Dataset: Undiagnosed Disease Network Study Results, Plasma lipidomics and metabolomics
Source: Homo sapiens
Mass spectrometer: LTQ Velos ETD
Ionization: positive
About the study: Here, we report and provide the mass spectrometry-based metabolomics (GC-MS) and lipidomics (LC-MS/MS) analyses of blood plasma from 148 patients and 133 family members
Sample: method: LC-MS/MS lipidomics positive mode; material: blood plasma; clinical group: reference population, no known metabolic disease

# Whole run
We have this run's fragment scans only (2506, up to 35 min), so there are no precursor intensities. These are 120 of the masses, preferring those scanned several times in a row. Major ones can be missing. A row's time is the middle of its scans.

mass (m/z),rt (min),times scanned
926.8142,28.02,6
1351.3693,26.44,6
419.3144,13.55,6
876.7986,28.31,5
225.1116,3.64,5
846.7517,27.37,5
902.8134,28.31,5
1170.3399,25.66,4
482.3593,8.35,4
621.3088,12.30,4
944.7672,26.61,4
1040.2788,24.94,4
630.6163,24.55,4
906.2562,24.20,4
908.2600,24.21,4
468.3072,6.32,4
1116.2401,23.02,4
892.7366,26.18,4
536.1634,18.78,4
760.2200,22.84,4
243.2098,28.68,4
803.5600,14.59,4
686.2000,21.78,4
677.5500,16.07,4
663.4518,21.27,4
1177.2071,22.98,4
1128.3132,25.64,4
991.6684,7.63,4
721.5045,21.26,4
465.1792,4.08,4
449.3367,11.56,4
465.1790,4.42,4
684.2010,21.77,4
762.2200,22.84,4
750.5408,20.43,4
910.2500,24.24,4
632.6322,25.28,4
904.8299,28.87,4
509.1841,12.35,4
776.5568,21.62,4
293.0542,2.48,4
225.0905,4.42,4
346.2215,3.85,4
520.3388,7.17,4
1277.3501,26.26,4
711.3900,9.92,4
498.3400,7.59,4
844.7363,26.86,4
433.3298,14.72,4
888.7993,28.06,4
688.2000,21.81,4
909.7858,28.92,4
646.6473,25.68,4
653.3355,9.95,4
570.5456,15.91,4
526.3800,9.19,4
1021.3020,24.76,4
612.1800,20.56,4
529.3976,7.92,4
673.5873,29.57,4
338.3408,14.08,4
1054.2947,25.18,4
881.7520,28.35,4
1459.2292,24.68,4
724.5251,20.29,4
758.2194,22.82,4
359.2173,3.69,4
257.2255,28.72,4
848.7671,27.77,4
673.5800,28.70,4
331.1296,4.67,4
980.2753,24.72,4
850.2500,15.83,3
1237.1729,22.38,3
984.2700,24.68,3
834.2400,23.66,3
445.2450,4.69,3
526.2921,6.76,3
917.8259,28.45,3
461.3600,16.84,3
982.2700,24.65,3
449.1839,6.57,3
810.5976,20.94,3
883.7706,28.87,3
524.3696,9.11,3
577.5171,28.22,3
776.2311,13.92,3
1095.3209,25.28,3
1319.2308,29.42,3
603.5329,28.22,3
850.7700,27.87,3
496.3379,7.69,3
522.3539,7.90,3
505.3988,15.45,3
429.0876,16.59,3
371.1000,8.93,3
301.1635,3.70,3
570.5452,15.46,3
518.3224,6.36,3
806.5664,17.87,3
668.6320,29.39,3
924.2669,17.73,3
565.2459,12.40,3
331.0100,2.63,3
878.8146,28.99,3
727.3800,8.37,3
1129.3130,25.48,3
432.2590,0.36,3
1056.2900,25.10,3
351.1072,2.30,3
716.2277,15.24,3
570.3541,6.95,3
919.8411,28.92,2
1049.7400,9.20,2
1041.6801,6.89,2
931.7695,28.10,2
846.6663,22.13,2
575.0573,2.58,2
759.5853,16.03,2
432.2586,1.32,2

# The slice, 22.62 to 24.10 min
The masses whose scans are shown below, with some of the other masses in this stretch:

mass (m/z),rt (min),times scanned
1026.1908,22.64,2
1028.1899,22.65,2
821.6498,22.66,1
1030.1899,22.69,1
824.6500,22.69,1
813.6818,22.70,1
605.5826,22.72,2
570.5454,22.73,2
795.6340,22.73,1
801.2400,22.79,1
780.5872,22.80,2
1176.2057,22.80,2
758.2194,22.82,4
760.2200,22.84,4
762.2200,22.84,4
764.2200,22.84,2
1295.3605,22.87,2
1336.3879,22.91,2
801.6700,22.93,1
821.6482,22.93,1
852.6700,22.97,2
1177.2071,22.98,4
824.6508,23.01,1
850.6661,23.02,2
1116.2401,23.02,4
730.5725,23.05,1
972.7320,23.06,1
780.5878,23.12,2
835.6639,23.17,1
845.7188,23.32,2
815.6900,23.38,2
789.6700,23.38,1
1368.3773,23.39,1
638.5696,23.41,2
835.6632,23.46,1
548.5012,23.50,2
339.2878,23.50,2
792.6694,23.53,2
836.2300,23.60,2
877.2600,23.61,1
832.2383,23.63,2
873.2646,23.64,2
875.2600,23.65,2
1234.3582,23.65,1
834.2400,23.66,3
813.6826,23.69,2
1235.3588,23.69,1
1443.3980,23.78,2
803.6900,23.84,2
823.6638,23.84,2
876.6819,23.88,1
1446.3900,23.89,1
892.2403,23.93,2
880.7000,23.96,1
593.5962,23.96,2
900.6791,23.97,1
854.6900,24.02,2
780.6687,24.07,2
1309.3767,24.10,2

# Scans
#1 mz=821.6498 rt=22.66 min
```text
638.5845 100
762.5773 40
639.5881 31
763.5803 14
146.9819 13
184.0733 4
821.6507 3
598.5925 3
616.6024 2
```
C46H91N2NaO6P+; most likely C46H91N2O6P as [M+Na]+. No structure assigned. Estimated probability 0.99.
Assigned peaks: m/z 146.9819 C2H5NaO4P+ | m/z 762.5773 C43H82NNaO6P+ loss of C3H9N | m/z 821.6507 C46H91N2NaO6P+ precursor

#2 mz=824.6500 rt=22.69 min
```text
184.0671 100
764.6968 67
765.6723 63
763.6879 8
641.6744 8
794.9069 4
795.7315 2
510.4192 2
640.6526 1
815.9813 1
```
Best ion formula, uncertain: C48H91NO7P+. A better scan would help confirm this. Much of the strong signal is not assigned to this ion.

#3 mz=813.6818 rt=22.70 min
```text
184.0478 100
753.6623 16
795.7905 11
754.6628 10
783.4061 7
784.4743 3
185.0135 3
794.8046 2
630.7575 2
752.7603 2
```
Ion formula C47H94N2O6P+; adduct and structure open. A better scan would help confirm this.

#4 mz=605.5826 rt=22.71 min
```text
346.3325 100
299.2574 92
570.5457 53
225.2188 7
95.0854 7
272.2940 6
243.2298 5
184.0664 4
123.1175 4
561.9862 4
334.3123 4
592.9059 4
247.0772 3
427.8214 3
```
Losses from the precursor: H2O + NH3 to 570.5457. Low-mass fragments fit 95.0854 C7H11+.

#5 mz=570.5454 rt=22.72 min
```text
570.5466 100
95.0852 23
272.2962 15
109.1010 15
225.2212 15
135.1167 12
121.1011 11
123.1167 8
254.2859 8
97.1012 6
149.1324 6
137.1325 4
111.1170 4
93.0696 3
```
Best ion formula, uncertain: C35H72NO4+. A better scan would help confirm this. Estimated probability 0.72.
Assigned peaks: m/z 93.0696 C7H9+ | m/z 95.0852 C7H11+ | m/z 97.1012 C7H13+ | m/z 109.1010 C8H13+ | m/z 111.1170 C8H15+ | m/z 121.1011 C9H13+ | m/z 123.1167 C9H15+ | m/z 135.1167 C10H15+ | m/z 137.1325 C10H17+ | m/z 149.1324 C11H17+ | m/z 225.2212 C15H29O+ | m/z 570.5466 C35H72NO4+ precursor

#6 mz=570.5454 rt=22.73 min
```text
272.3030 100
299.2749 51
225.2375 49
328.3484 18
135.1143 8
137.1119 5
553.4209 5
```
Best ion formula, uncertain: C35H72NO4+. A better scan would help confirm this.

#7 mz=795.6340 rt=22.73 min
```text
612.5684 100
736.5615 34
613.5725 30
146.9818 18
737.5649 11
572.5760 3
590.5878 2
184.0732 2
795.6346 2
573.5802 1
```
C44H89N2NaO6P+; most likely C44H89N2O6P as [M+Na]+. No structure assigned. Estimated probability 0.78. Class: Sphingolipids.
Assigned peaks: m/z 146.9818 C2H5NaO4P+ | m/z 736.5615 C41H80NNaO6P+ loss of C3H9N | m/z 795.6346 C44H89N2NaO6P+ precursor

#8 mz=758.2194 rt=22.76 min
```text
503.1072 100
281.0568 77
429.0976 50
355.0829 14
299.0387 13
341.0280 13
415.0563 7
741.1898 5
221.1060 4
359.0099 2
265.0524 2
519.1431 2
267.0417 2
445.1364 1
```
Likely siloxane background ion. A better scan would help confirm this. Estimated probability 0.93.

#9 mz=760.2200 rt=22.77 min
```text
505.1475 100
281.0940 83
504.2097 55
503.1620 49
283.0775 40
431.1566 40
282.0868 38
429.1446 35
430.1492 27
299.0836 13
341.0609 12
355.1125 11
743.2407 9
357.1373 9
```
Likely siloxane background ion. A better scan would help confirm this. Estimated probability 0.93.

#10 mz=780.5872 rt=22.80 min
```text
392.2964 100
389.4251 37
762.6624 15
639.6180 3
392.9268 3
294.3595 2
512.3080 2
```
Ion formula C45H83NO7P+; adduct and structure open. A better scan would help confirm this.

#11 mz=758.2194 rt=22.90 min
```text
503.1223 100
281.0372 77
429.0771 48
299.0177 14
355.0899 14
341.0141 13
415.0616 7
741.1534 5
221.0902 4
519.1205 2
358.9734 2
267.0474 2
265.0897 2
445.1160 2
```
Likely siloxane background ion. A better scan would help confirm this. Estimated probability 0.93.

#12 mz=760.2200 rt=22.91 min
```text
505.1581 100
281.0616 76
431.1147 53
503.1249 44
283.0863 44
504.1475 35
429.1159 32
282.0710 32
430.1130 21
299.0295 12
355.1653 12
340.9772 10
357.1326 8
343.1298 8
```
Likely siloxane background ion. A better scan would help confirm this. Estimated probability 0.93.

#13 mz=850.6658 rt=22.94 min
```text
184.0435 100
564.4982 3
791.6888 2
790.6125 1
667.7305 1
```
A weak lead: PC 42:3, C50H94NO8P, [M+H-H2O]+. A better scan would help confirm this. Estimated probability 0.70.

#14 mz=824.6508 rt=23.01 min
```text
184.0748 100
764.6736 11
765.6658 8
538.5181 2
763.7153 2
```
C48H91NO7P+; most likely C48H90NO7P as [M+H]+. No structure assigned. Estimated probability 0.91. Class: Glycerophospholipids.
Assigned peaks: m/z 184.0748 C12H10NO+

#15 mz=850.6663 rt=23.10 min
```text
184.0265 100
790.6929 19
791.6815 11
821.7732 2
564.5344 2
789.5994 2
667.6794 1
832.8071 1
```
Best ion formula, uncertain: C50H93NO7P+. A better scan would help confirm this. Much of the strong signal is not assigned to this ion.

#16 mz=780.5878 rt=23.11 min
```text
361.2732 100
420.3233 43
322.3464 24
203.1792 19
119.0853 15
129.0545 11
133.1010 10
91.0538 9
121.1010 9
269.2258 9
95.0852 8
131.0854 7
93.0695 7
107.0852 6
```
Ion formula C45H83NO7P+; adduct and structure open. Estimated probability 1.00. Class: Glycerophospholipids.
Assigned peaks: m/z 91.0538 C7H7+ | m/z 93.0695 C7H9+ | m/z 95.0852 C7H11+ | m/z 107.0852 C8H11+ | m/z 119.0853 C9H11+ | m/z 121.1010 C9H13+ | m/z 129.0545 C6H9O3+ | m/z 131.0854 C10H11+ | m/z 133.1010 C10H13+ | m/z 203.1792 C15H23+ | m/z 269.2258 C20H29+ | m/z 322.3464 C22H44N+ | m/z 361.2732 C23H37O3+ | m/z 420.3233 C22H47NO4P+

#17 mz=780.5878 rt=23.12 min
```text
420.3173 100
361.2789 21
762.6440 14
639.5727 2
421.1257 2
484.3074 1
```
Best ion formula, uncertain: C45H83NO7P+. A better scan would help confirm this.

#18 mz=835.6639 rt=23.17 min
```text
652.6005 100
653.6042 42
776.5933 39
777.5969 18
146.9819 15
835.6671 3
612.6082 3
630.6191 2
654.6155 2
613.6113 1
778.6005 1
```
[M+Na]+ of SM 42:2;O2, C47H93N2O6P. Estimated probability 1.00.
Assigned peaks: m/z 146.9819 C2H5NaO4P+ | m/z 776.5933 C44H84NNaO6P+ loss of C3H9N | m/z 835.6671 C47H93N2NaO6P+ precursor

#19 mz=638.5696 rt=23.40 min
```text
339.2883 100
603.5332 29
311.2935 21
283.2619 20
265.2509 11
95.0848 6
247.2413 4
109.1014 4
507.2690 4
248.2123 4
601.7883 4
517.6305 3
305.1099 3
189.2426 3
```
Lipid: DG 18:1_18:1 (C39H72O5, [M+NH4]+).
Assigned peaks: m/z 95.0848 C7H11+ | m/z 109.1014 C8H13+ | m/z 247.2413 C18H31+ | m/z 283.2619 C18H35O2+ | m/z 311.2935 C20H39O2+ | m/z 339.2883 C21H39O3+ | m/z 603.5332 C39H71O4+ loss of H2O + NH3

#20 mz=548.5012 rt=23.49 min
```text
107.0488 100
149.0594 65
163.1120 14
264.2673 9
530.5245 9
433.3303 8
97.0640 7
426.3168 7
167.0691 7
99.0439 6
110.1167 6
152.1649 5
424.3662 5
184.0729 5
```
[M+NH4]+ of C35H62O3; probably Irganox 1076, CCCCCCCCCCCCCCCCCCOC(=O)CCc1cc(C(C)(C)C)c(O)c(C(C)(C)C)c1 or a near isomer. Estimated probability 0.77. Class: Fatty Acyls.
Ranked candidates for C35H62O3 [M+NH4]+: Irganox 1076, CCCCCCCCCCCCCCCCCCOC(=O)CCc1cc(C(C)(C)C)c(O)c(C(C)(C)C)c1: 39% | docosyl 3-(3-tert-butyl-4-hydroxyphenyl)propanoate, CCCCCCCCCCCCCCCCCCCCCCOC(=O)CCc1ccc(O)c(C(C)(C)C)c1: 13% | hexacosyl 3-(4-hydroxyphenyl)propanoate, CCCCCCCCCCCCCCCCCCCCCCCCCCOC(=O)CCc1ccc(O)cc1: 7% | CCCCCCCCCCCCCCC(CCC)OC(=O)CCc1cc(C(C)(C)C)c(O)c(C(C)(C)C)c1: 4% | CCCCCCCCCCCC(CCCCCC)OC(=O)CCc1cc(C(C)(C)C)c(O)c(C(C)(C)C)c1: 4% | something else: 33%
Assigned peaks: m/z 97.0640 C6H9O+ | m/z 99.0439 C5H7O2+ | m/z 107.0488 C7H7O+ | m/z 149.0594 C9H9O2+ | m/z 163.1120 C11H15O+ | m/z 167.0691 C9H11O3+ | m/z 264.2673 C18H34N+

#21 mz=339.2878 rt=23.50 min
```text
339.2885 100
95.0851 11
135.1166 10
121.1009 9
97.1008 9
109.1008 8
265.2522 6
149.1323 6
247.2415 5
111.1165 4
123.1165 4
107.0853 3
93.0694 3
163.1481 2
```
[M+H-H2O]+ of MG 18:1, C21H40O4; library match, given at the level the spectrum supports. Double-bond position and branching are not determined.
Assigned peaks: m/z 93.0694 C7H9+ | m/z 95.0851 C7H11+ | m/z 97.1008 C7H13+ | m/z 107.0853 C8H11+ | m/z 109.1008 C8H13+ | m/z 111.1165 C8H15+ | m/z 121.1009 C9H13+ | m/z 123.1165 C9H15+ | m/z 135.1166 C10H15+ | m/z 149.1323 C11H17+ loss of C10H22O3 | m/z 163.1481 C12H19+ loss of C9H20O3 | m/z 247.2415 C18H31+ loss of C3H8O3 | m/z 265.2522 C18H33O+ loss of C3H6O2 | m/z 339.2885 C21H39O3+ precursor

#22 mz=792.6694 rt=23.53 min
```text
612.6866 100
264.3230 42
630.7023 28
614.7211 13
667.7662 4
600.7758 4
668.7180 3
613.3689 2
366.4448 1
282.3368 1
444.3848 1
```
Best ion formula, uncertain: C48H90NO7+. A better scan would help confirm this. Much of the strong signal is not assigned to this ion.

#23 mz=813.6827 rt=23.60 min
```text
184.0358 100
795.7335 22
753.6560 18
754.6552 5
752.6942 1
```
Probably SM 42:2;O2, C47H93N2O6P, as [M+H]+. Estimated probability 0.72.
Assigned peaks: m/z 184.0358 C4H11NO5P+

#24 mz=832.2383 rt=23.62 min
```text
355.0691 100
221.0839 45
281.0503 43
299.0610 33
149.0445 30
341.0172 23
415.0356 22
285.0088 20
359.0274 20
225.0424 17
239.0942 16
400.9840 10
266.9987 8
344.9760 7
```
Low-mass fragments fit 149.0445 C5H9O5+.

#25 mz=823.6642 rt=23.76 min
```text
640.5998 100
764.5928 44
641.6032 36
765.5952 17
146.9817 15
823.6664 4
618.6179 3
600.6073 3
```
C46H93N2NaO6P+; most likely C46H93N2O6P as [M+Na]+. No structure assigned. Estimated probability 0.90. Class: Sphingolipids.
Assigned peaks: m/z 146.9817 C2H5NaO4P+ | m/z 764.5928 C43H84NNaO6P+ loss of C3H9N | m/z 823.6664 C46H93N2NaO6P+ precursor

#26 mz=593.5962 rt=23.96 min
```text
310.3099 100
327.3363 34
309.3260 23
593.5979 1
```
[M+H]+ of C38H76N2O2; probably CCCCCCCCCCCCCCCCCC(=O)NCCNC(=O)CCCCCCCCCCCCCCCCC or a near isomer. Estimated probability 0.75.
Assigned peaks: m/z 309.3260 C20H41N2+ | m/z 310.3099 C20H40NO+ | m/z 327.3363 C20H43N2O+ | m/z 593.5979 C38H77N2O2+ precursor

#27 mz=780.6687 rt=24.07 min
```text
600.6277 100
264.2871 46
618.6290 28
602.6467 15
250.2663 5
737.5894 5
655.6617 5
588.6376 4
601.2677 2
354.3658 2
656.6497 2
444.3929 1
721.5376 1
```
Ion formula C47H90NO7+; adduct and structure open. A better scan would help confirm this.

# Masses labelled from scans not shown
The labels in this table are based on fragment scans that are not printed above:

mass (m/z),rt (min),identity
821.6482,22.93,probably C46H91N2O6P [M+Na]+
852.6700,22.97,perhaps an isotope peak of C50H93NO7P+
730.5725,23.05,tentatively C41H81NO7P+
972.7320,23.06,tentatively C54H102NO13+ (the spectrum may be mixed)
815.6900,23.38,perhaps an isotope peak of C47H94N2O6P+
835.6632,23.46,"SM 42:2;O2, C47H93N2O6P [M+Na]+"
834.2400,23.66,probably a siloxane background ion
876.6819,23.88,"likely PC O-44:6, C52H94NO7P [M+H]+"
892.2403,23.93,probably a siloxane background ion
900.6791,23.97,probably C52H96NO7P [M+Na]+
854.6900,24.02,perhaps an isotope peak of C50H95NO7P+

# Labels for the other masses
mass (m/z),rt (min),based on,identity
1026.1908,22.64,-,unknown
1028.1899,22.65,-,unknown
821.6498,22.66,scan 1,probably C46H91N2O6P [M+Na]+
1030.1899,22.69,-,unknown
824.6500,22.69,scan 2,tentatively C48H91NO7P+ (the spectrum may be mixed)
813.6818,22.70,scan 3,probably C47H94N2O6P+
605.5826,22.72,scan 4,unknown
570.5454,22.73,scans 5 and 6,tentatively C35H72NO4+
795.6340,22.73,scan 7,probably C44H89N2O6P [M+Na]+
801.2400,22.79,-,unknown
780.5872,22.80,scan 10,probably C45H83NO7P+
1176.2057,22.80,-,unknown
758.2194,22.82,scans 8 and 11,probably a siloxane background ion
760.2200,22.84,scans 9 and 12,probably a siloxane background ion
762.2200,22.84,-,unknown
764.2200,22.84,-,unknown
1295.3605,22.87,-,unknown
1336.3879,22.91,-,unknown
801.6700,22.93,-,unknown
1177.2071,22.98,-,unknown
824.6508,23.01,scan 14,probably C48H90NO7P [M+H]+
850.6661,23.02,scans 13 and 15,"tentatively PC 42:3, C50H94NO8P [M+H-H2O]+"
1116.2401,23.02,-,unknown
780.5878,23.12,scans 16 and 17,C45H83NO7P+
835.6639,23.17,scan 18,"SM 42:2;O2, C47H93N2O6P [M+Na]+"
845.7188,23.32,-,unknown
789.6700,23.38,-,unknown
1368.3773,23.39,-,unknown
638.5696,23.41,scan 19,"DG 18:1_18:1, C39H72O5 [M+NH4]+"
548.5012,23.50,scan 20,"likely Irganox 1076 or an isomer, C35H62O3 [M+NH4]+, usually a lab contaminant"
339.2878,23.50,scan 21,"putatively MG 18:1, C21H40O4 [M+H-H2O]+"
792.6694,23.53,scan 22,tentatively C48H90NO7+ (the spectrum may be mixed)
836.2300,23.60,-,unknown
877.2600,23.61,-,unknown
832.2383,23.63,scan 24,unknown
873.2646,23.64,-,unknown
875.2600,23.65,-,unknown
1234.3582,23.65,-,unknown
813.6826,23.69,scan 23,"likely SM 42:2;O2, C47H93N2O6P [M+H]+"
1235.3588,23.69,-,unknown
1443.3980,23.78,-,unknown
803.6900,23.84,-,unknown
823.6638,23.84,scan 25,probably C46H93N2O6P [M+Na]+
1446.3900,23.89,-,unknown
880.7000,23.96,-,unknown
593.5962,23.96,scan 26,"likely CCCCCCCCCCCCCCCCCC(=O)NCCNC(=O)CCCCCCCCCCCCCCCCC or an isomer, C38H76N2O2 [M+H]+, usually a lab contaminant"
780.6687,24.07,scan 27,probably C47H90NO7+
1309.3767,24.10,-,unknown